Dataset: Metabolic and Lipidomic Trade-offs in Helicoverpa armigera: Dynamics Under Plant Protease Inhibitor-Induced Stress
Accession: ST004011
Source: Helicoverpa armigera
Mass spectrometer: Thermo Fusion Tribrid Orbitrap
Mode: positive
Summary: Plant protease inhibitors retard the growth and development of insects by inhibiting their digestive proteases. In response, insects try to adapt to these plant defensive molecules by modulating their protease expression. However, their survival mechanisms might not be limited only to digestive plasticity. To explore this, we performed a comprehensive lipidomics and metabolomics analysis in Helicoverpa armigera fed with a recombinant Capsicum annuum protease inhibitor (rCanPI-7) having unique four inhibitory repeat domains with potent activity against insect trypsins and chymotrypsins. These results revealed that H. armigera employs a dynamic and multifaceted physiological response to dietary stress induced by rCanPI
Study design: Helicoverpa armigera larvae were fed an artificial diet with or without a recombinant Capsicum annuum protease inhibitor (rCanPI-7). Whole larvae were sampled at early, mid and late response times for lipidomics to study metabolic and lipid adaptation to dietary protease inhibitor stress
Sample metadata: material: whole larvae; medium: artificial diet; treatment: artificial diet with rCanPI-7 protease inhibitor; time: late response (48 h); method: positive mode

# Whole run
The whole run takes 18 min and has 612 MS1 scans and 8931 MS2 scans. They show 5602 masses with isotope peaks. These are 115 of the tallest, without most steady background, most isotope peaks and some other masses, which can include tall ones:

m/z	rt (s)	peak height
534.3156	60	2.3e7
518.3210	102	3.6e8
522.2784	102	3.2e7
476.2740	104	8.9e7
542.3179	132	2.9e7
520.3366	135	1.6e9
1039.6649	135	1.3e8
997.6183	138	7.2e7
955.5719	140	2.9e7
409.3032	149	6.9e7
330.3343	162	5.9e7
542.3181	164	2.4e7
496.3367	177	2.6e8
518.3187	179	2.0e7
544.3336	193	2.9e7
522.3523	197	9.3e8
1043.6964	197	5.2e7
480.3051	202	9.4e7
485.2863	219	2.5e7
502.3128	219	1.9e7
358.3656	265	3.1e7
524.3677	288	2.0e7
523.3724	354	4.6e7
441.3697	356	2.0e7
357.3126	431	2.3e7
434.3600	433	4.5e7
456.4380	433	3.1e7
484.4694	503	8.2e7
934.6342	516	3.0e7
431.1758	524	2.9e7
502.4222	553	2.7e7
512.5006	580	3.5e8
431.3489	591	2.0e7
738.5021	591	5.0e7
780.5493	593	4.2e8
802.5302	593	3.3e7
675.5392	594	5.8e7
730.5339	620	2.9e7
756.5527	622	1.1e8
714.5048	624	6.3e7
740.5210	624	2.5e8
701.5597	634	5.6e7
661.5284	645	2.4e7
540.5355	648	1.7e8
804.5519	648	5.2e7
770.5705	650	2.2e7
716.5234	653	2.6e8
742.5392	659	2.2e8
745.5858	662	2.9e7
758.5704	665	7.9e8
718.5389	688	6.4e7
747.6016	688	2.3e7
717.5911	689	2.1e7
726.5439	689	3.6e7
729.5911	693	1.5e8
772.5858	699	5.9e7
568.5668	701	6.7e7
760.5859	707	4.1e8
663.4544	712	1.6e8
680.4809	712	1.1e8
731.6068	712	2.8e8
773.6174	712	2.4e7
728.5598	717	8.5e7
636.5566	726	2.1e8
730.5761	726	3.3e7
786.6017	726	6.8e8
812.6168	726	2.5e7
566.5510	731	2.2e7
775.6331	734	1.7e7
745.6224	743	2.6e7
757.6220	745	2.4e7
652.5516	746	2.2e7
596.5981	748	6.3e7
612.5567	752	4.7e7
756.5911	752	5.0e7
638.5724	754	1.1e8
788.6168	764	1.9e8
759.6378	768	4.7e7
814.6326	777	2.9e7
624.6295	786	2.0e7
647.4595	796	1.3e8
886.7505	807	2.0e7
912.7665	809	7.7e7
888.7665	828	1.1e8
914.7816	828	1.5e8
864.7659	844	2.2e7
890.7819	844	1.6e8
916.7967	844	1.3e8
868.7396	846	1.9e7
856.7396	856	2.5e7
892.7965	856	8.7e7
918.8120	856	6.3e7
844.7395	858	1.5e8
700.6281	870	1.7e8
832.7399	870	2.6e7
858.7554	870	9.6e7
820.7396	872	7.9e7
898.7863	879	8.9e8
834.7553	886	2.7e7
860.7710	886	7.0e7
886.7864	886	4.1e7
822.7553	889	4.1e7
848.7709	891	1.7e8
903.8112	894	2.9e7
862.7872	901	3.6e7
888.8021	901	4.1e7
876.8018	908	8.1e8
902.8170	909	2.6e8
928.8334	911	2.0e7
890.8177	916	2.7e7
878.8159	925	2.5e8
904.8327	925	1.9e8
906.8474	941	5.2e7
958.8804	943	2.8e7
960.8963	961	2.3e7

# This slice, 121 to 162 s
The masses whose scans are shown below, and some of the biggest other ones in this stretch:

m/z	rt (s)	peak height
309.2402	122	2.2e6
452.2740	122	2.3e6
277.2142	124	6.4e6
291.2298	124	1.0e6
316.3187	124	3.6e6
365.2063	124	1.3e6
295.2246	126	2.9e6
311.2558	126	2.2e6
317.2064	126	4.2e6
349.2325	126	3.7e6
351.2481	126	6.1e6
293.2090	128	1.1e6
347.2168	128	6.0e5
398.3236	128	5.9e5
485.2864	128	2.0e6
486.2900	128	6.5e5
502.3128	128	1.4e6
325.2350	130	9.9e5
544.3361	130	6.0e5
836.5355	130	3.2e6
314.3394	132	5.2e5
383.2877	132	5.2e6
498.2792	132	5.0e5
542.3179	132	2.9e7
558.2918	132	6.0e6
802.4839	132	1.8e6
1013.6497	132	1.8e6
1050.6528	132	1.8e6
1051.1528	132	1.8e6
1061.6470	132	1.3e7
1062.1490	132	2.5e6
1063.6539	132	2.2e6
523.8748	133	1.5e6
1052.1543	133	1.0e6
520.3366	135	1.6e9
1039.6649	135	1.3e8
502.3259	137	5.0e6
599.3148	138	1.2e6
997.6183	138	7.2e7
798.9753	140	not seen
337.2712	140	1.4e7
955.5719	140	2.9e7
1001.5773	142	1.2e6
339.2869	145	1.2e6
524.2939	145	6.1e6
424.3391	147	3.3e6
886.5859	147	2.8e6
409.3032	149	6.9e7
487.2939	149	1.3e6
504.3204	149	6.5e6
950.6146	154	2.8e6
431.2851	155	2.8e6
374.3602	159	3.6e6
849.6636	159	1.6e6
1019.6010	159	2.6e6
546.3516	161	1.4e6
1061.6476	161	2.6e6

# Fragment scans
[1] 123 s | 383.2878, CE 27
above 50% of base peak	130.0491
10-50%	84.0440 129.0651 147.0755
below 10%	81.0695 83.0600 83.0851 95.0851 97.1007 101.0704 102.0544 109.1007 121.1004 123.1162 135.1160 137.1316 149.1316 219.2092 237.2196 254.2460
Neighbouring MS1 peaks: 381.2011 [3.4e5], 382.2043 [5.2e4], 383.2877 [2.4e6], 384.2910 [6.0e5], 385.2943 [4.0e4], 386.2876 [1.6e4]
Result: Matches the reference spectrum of FA 16:1 amide of glutamine: C21H38N2O4, ion [M+H]+. Double-bond position and branching are not determined. Class: N-acyl amide.
Fragment ions:
  81.0695 C6H9+
  83.0600 C4H7N2+
  83.0851 C6H11+
  84.0440 C4H6NO+
  95.0851 C7H11+
  97.1007 C7H13+
  101.0704 C4H9N2O+
  102.0544 C4H8NO2+
  109.1007 C8H13+
  121.1004 C9H13+
  123.1162 C9H15+
  129.0651 C5H9N2O2+
  130.0491 C5H8NO3+
  135.1160 C10H15+
  137.1316 C10H17+
  147.0755 C5H11N2O3+
  149.1316 C11H17+
  219.2092 C16H27+ (C5H12N2O4 lost)
  237.2196 C16H29O+ (C5H10N2O3 lost)
  254.2460 C16H32NO+ (C5H7NO3 lost)

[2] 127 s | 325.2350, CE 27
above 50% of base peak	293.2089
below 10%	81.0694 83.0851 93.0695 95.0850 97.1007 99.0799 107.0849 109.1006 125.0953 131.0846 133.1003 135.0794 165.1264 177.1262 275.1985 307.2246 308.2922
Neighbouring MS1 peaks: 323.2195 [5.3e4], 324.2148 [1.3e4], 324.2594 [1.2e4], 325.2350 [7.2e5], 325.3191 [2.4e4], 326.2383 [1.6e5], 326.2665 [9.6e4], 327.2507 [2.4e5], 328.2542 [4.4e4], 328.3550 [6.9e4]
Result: A weak lead: FA 18:3;O2 methyl ester, C19H32O4, [M+H]+. Confidence 0.66.
Fragment ions:
  99.0799 C6H11O+
  125.0953 C8H13O+
  275.1985 C18H27O2+
  293.2089 C18H29O3+ (CH4O lost)
  307.2246 C19H31O3+ (H2O lost)

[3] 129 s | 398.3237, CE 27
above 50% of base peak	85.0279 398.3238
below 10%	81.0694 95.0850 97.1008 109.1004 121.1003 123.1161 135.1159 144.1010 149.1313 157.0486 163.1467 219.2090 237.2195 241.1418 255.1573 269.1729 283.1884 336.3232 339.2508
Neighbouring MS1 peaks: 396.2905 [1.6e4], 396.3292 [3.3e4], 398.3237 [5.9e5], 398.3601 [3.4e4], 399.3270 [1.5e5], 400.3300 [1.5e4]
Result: Likely formula C23H44NO4 ([M]+, ion C23H44NO4+). Confidence 0.99. Likely class: Fatty Acyls.
Fragment ions:
  85.0279 C4H5O2+
  237.2195 C16H29O+ (C7H15NO3 lost)
  339.2508 C20H35O4+ (C3H9N lost)
  398.3238 precursor

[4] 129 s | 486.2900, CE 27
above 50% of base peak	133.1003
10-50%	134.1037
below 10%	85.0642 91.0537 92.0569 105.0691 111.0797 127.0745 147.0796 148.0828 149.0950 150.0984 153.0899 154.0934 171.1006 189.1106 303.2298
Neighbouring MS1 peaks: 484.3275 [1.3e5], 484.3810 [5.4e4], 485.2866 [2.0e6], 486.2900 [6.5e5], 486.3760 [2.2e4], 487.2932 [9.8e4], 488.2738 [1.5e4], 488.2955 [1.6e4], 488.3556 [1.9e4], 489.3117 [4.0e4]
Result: Tentatively CCCc1ccc(C2OC(C(O)CO)C3OC(c4ccc(CCC)cc4)OC(CCC)C3O2)cc1 (C29H40O6, [M+H]+). What was isolated is the M+1 isotope of that ion. Confidence 0.64.

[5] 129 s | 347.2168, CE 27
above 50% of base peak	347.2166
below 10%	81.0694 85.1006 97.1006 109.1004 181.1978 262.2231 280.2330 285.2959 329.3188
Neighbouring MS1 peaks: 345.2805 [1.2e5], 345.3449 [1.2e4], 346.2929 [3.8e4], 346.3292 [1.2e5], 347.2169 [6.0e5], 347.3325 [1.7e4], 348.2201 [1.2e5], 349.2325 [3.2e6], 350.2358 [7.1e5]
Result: Comes out with scan 2, and together they fit one molecule, C19H32O4, as [M+H]+ there and [M+Na]+ here. That would make the ion C19H32NaO4+.

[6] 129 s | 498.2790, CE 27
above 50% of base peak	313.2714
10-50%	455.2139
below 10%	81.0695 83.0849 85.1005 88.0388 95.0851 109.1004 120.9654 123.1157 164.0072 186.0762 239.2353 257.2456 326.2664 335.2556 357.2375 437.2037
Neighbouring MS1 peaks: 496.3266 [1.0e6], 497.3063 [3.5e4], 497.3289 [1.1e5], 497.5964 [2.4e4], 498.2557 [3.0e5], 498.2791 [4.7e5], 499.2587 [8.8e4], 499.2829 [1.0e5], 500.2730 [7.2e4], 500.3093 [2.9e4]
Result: Composition C22H45NO9P+; not identified further. Confidence 0.97. Likely class: Glycerophospholipids. This scan alone may not settle the call.
Fragment ions:
  313.2714 C19H37O3+ (C3H8NO6P lost)
  335.2556 C21H35O3+

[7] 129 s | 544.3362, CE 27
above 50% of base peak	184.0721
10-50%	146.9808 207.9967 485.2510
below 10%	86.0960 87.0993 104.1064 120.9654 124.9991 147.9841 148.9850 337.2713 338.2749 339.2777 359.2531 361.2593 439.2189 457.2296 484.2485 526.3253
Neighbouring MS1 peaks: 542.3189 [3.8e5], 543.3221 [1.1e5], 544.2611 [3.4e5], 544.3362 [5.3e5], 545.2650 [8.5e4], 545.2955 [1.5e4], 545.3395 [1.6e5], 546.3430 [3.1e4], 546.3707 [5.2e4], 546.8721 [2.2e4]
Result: Ion formula probably C26H52NNaO7P+. Confidence 0.53. Likely class: Glycerophospholipids.
Fragment ions:
  86.0960 C5H12N+
  146.9808 C2H5NaO4P+
  207.9967 C3H8NNaO6P+

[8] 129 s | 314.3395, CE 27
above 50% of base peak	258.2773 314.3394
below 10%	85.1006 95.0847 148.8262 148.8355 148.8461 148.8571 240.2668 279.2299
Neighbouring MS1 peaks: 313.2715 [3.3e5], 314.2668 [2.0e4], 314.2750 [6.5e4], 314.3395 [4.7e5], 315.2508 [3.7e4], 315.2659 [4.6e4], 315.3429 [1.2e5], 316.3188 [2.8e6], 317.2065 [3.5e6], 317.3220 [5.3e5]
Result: Ion formula probably C20H44NO+. Confidence 0.77.
Fragment ions:
  240.2668 C16H34N+ (C4H10O lost)
  258.2773 C16H36NO+ (C4H8 lost)
  314.3394 precursor

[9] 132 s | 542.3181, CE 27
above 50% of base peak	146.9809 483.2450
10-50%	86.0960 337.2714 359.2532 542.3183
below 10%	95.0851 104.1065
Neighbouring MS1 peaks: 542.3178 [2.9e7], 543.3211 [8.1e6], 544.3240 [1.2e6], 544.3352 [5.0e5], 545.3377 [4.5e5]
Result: Likely formula C26H50NO7P ([M+Na]+, ion C26H50NNaO7P+). Confidence 0.96. Likely class: Glycerophospholipids.
Fragment ions:
  86.0960 C5H12N+
  146.9809 C2H5NaO4P+
  483.2450 C23H41NaO7P+ (C3H9N lost)
  542.3183 precursor

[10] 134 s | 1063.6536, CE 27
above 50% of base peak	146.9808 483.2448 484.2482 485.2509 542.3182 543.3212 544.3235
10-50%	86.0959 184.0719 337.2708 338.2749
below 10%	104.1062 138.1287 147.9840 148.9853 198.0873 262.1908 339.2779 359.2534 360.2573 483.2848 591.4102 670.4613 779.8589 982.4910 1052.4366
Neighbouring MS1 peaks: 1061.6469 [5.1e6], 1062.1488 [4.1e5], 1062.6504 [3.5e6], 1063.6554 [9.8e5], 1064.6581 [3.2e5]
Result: Ion formula probably C52H100N2NaO14P2+. What was isolated is the M+2 isotope of that ion. Confidence 0.79.

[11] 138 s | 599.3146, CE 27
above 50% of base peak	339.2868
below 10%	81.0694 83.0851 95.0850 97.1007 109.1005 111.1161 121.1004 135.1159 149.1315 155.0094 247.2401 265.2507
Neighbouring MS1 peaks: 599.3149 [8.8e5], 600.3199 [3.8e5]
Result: Likely formula C27H51O12P ([M+H]+, ion C27H52O12P+). Confidence 0.95. Likely class: Glycerophospholipids.
Fragment ions:
  339.2868 C21H39O3+

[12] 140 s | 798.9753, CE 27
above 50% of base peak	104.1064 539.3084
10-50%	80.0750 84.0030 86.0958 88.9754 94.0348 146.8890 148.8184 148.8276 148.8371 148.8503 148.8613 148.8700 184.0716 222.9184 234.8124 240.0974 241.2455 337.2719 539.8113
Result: Fragments with one fitting formula: 104.1064 C5H14NO+, 86.0958 C5H12N+. Commonly read as 104.1064 (choline), though other structures fit.

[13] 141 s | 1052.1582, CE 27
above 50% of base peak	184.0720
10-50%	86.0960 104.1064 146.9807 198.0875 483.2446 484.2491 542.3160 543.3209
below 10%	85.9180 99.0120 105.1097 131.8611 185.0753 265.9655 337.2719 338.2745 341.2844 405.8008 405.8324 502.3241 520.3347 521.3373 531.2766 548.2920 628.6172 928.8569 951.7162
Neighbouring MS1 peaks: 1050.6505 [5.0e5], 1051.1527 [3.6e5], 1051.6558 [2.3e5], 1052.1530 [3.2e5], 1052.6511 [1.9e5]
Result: Fragments with one fitting formula: 104.1064 C5H14NO+, 86.0960 C5H12N+. Commonly read as 104.1064 (choline), though other structures fit. The spectrum may be mixed.

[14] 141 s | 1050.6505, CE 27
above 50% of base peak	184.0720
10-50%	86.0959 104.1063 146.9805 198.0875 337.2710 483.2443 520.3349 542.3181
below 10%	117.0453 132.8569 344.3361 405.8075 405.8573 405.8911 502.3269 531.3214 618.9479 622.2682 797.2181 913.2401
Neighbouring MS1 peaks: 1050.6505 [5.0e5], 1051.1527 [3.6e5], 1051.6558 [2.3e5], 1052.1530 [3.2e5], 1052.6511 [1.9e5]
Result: Fragments with one fitting formula: 104.1063 C5H14NO+, 86.0959 C5H12N+. Commonly read as 104.1063 (choline), though other structures fit.

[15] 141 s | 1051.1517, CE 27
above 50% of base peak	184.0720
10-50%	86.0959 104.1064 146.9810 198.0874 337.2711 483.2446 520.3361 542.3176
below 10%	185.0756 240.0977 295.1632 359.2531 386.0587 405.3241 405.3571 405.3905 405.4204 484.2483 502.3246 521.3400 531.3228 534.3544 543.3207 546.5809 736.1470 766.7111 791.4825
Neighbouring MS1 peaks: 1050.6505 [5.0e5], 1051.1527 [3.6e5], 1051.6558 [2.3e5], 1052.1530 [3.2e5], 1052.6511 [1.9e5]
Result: Fragments with one fitting formula: 104.1064 C5H14NO+, 86.0959 C5H12N+. Commonly read as 104.1064 (choline), though other structures fit. The spectrum may be mixed.

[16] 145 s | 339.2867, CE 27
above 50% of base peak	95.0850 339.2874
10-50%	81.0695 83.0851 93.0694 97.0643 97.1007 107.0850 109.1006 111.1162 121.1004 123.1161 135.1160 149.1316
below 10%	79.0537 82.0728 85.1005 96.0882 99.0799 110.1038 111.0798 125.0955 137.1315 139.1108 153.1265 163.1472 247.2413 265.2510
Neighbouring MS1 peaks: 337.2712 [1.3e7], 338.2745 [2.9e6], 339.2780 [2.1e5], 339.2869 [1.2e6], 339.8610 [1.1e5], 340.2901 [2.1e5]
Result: Composition C21H39O3+; not identified further. Confidence 1.00. Likely class: Glycerolipids.
Fragment ions:
  79.0537 C6H7+
  81.0695 C6H9+
  83.0851 C6H11+
  85.1005 C6H13+
  93.0694 C7H9+
  95.0850 C7H11+
  97.0643 C6H9O+
  97.1007 C7H13+
  99.0799 C6H11O+
  107.0850 C8H11+
  109.1006 C8H13+
  111.0798 C7H11O+
  111.1162 C8H15+
  121.1004 C9H13+
  123.1161 C9H15+
  125.0955 C8H13O+
  135.1160 C10H15+
  137.1315 C10H17+
  139.1108 C9H15O+
  149.1316 C11H17+ (C10H22O3 lost)
  153.1265 C10H17O+ (C11H22O2 lost)
  163.1472 C12H19+ (C9H20O3 lost)
  247.2413 C18H31+ (C3H8O3 lost)
  265.2510 C18H33O+ (C3H6O2 lost)
  339.2874 precursor

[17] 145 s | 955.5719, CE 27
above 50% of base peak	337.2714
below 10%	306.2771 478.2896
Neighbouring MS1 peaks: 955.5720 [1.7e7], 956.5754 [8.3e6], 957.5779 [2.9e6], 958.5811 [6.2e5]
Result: Ion formula probably C46H89N2O14P2+. Confidence 0.66. Likely class: Glycerophospholipids.

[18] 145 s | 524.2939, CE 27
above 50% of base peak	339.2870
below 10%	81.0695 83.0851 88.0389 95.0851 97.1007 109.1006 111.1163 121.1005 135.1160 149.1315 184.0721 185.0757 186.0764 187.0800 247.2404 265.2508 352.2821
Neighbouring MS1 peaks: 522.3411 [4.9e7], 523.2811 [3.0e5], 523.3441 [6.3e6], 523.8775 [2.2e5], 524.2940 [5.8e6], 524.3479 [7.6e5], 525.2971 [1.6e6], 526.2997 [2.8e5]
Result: Composition C24H47NO9P+; not identified further. Confidence 1.00. Likely class: Glycerophospholipids.
Fragment ions:
  184.0721 C5H15NO4P+
  186.0764 C8H12NO4+
  339.2870 C21H39O3+ (C3H8NO6P lost)

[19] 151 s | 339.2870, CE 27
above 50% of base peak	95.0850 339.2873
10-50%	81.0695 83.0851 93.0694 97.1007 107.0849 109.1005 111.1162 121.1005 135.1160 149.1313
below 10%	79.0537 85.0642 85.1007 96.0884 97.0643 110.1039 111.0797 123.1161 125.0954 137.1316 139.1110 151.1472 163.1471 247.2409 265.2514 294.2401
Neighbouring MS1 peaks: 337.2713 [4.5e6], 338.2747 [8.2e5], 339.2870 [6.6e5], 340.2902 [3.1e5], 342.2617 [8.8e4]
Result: Comes out with scan 18, which has this ion among its fragments, so it may be a piece broken off in the ion source. Going by this scan only: Composition C21H39O3+; not identified further. Confidence 1.00. Likely class: Glycerolipids.
Fragment ions:
  79.0537 C6H7+
  81.0695 C6H9+
  83.0851 C6H11+
  85.0642 C5H9O+
  85.1007 C6H13+
  93.0694 C7H9+
  95.0850 C7H11+
  97.0643 C6H9O+
  97.1007 C7H13+
  107.0849 C8H11+
  109.1005 C8H13+
  111.0797 C7H11O+
  111.1162 C8H15+
  121.1005 C9H13+
  123.1161 C9H15+
  125.0954 C8H13O+
  135.1160 C10H15+
  137.1316 C10H17+
  139.1110 C9H15O+
  149.1313 C11H17+ (C10H22O3 lost)
  151.1472 C11H19+ (C10H20O3 lost)
  163.1471 C12H19+ (C9H20O3 lost)
  247.2409 C18H31+ (C3H8O3 lost)
  265.2514 C18H33O+ (C3H6O2 lost)
  339.2873 precursor

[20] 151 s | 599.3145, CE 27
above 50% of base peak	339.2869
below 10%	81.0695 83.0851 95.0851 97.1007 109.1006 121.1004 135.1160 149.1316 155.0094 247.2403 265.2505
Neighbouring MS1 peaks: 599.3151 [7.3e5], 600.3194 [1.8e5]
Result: Likely formula C27H51O12P ([M+H]+, ion C27H52O12P+). Confidence 0.96. Likely class: Glycerophospholipids.
Fragment ions:
  155.0094 C3H8O5P+
  265.2505 C18H33O+
  339.2869 C21H39O3+

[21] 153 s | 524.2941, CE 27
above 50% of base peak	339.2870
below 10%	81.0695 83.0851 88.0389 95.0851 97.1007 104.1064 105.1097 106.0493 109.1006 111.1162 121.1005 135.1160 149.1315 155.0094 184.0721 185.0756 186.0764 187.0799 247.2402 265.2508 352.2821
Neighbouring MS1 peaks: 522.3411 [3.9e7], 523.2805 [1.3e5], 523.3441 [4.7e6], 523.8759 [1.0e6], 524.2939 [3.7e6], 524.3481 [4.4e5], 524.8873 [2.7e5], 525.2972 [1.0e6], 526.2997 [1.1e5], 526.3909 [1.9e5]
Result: Composition C24H47NO9P+; not identified further. Confidence 1.00. Likely class: Glycerophospholipids.
Fragment ions:
  184.0721 C5H15NO4P+
  186.0764 C8H12NO4+
  339.2870 C21H39O3+ (C3H8NO6P lost)

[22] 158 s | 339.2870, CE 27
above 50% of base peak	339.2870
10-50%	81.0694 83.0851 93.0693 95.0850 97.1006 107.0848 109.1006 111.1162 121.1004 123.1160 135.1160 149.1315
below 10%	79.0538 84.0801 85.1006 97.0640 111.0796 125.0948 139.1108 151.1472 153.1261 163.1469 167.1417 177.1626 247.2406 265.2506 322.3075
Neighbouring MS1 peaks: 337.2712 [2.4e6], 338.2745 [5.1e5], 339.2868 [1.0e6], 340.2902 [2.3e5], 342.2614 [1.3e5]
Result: This mass peaks at the same time as that of scan 18, which has this ion among its fragments, so it may be a piece formed before the scan. From this scan alone: Composition C21H39O3+; not identified further. Confidence 1.00. Likely class: Glycerolipids. Possibly formed in the source.
Fragment ions:
  79.0538 C6H7+
  81.0694 C6H9+
  83.0851 C6H11+
  85.1006 C6H13+
  93.0693 C7H9+
  95.0850 C7H11+
  97.0640 C6H9O+
  97.1006 C7H13+
  107.0848 C8H11+
  109.1006 C8H13+
  111.0796 C7H11O+
  111.1162 C8H15+
  121.1004 C9H13+
  123.1160 C9H15+
  125.0948 C8H13O+
  135.1160 C10H15+
  139.1108 C9H15O+
  149.1315 C11H17+ (C10H22O3 lost)
  151.1472 C11H19+ (C10H20O3 lost)
  153.1261 C10H17O+ (C11H22O2 lost)
  163.1469 C12H19+ (C9H20O3 lost)
  167.1417 C11H19O+ (C10H20O2 lost)
  177.1626 C13H21+ (C8H18O3 lost)
  247.2406 C18H31+ (C3H8O3 lost)
  265.2506 C18H33O+ (C3H6O2 lost)
  339.2870 precursor

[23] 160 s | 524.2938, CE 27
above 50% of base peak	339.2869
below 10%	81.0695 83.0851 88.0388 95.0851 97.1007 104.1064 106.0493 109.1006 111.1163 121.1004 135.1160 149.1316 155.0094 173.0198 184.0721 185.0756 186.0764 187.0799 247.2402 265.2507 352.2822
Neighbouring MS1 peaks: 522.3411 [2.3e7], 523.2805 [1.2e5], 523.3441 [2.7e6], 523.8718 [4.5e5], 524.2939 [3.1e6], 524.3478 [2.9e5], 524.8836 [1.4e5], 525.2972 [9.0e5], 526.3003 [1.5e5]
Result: Composition C24H47NO9P+; not identified further. Confidence 1.00. Likely class: Glycerophospholipids.
Fragment ions:
  88.0388 C3H6NO2+
  155.0094 C3H8O5P+
  184.0721 C5H15NO4P+
  186.0764 C8H12NO4+
  265.2507 C18H33O+
  339.2869 C21H39O3+ (C3H8NO6P lost)

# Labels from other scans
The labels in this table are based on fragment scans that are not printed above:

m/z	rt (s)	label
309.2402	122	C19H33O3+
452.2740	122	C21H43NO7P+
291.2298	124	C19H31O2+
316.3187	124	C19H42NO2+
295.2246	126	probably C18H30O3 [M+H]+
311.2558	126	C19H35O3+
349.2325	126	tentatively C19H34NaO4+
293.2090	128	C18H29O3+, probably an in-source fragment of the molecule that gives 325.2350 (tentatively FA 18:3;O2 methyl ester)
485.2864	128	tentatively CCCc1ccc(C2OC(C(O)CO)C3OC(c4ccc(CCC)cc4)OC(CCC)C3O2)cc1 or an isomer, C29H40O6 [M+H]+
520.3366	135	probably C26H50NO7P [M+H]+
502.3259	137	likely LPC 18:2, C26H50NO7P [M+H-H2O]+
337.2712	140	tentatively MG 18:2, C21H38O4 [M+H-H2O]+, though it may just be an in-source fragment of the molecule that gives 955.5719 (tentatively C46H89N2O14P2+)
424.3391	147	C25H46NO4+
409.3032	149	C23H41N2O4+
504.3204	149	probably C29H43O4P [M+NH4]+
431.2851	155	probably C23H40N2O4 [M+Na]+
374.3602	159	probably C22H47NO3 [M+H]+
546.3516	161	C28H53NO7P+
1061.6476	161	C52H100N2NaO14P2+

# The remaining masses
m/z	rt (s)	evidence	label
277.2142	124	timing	probably [M+H-H2O]+ of the molecule that gives 295.2246 (C18H30O3)
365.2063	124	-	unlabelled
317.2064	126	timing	probably [M+Na]+ of the molecule that gives 295.2246 (C18H30O3)
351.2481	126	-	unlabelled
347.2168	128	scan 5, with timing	probably [M+Na]+ of the molecule that gives 325.2350 (tentatively FA 18:3;O2 methyl ester)
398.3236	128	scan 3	probably C23H44NO4 [M]+
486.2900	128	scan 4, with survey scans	probably an isotope peak of 485.2864
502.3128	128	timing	probably [M+NH4]+ of the molecule that gives 485.2864 (C29H40O6)
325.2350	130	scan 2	tentatively FA 18:3;O2 methyl ester, C19H32O4 [M+H]+
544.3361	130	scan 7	tentatively C26H52NNaO7P+
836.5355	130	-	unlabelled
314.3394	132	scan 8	tentatively C20H44NO+
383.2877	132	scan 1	putatively FA 16:1 amide of glutamine, C21H38N2O4 [M+H]+
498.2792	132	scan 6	probably C22H45NO9P+
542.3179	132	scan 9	probably C26H50NO7P [M+Na]+
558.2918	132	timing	probably [M+K]+ of the molecule that gives 542.3179 (C26H50NO7P)
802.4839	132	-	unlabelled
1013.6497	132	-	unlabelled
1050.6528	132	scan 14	unlabelled
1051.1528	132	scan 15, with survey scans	probably an isotope peak of 1050.6528
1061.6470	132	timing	probably [2M+Na]+ of the molecule that gives 502.3259 (likely LPC 18:2)
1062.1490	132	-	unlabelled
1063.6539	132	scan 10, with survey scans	probably an isotope peak of 1061.6470
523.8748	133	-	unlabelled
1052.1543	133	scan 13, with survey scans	probably an isotope peak of 1050.6528
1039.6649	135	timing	probably [2M+H]+ of the molecule that gives 520.3366 (C26H50NO7P)
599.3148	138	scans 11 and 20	probably C27H51O12P [M+H]+
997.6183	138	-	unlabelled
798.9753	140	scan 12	unlabelled
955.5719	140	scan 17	tentatively C46H89N2O14P2+
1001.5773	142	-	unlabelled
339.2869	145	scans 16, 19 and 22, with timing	C21H39O3+, probably an in-source fragment of the molecule that gives 524.2939 (C24H47NO9P+)
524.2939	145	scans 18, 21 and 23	C24H47NO9P+
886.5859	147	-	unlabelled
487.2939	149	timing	probably [M+H]+ of the molecule that gives 504.3204 (C29H43O4P)
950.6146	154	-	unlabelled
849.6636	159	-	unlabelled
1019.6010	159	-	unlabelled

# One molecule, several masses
- At 126 s, 3 masses probably come from one molecule, C18H30O3: 295.2246 [M+H]+, 317.2064 [M+Na]+ and 277.2142 [M+H-H2O]+.
- At 128 s, 2 masses probably come from one molecule, tentatively CCCc1ccc(C2OC(C(O)CO)C3OC(c4ccc(CCC)cc4)OC(CCC)C3O2)cc1 or an isomer (C29H40O6): 485.2864 [M+H]+ and 502.3128 [M+NH4]+.
- At 130 s, 3 masses probably come from one molecule, tentatively FA 18:3;O2 methyl ester (C19H32O4): 325.2350 [M+H]+, 347.2168 [M+Na]+ and 293.2090 fragment.
- At 132 s, 2 masses probably come from one molecule, C26H50NO7P: 542.3179 [M+Na]+ and 558.2918 [M+K]+.
- At 135 s, 2 masses probably come from one molecule, C26H50NO7P: 520.3366 [M+H]+ and 1039.6649 [2M+H]+.
- At 137 s, 2 masses probably come from one molecule, likely LPC 18:2 (C26H50NO7P): 502.3259 [M+H-H2O]+ and 1061.6470 [2M+Na]+.
- At 149 s, 2 masses probably come from one molecule, C29H43O4P: 504.3204 [M+NH4]+ and 487.2939 [M+H]+.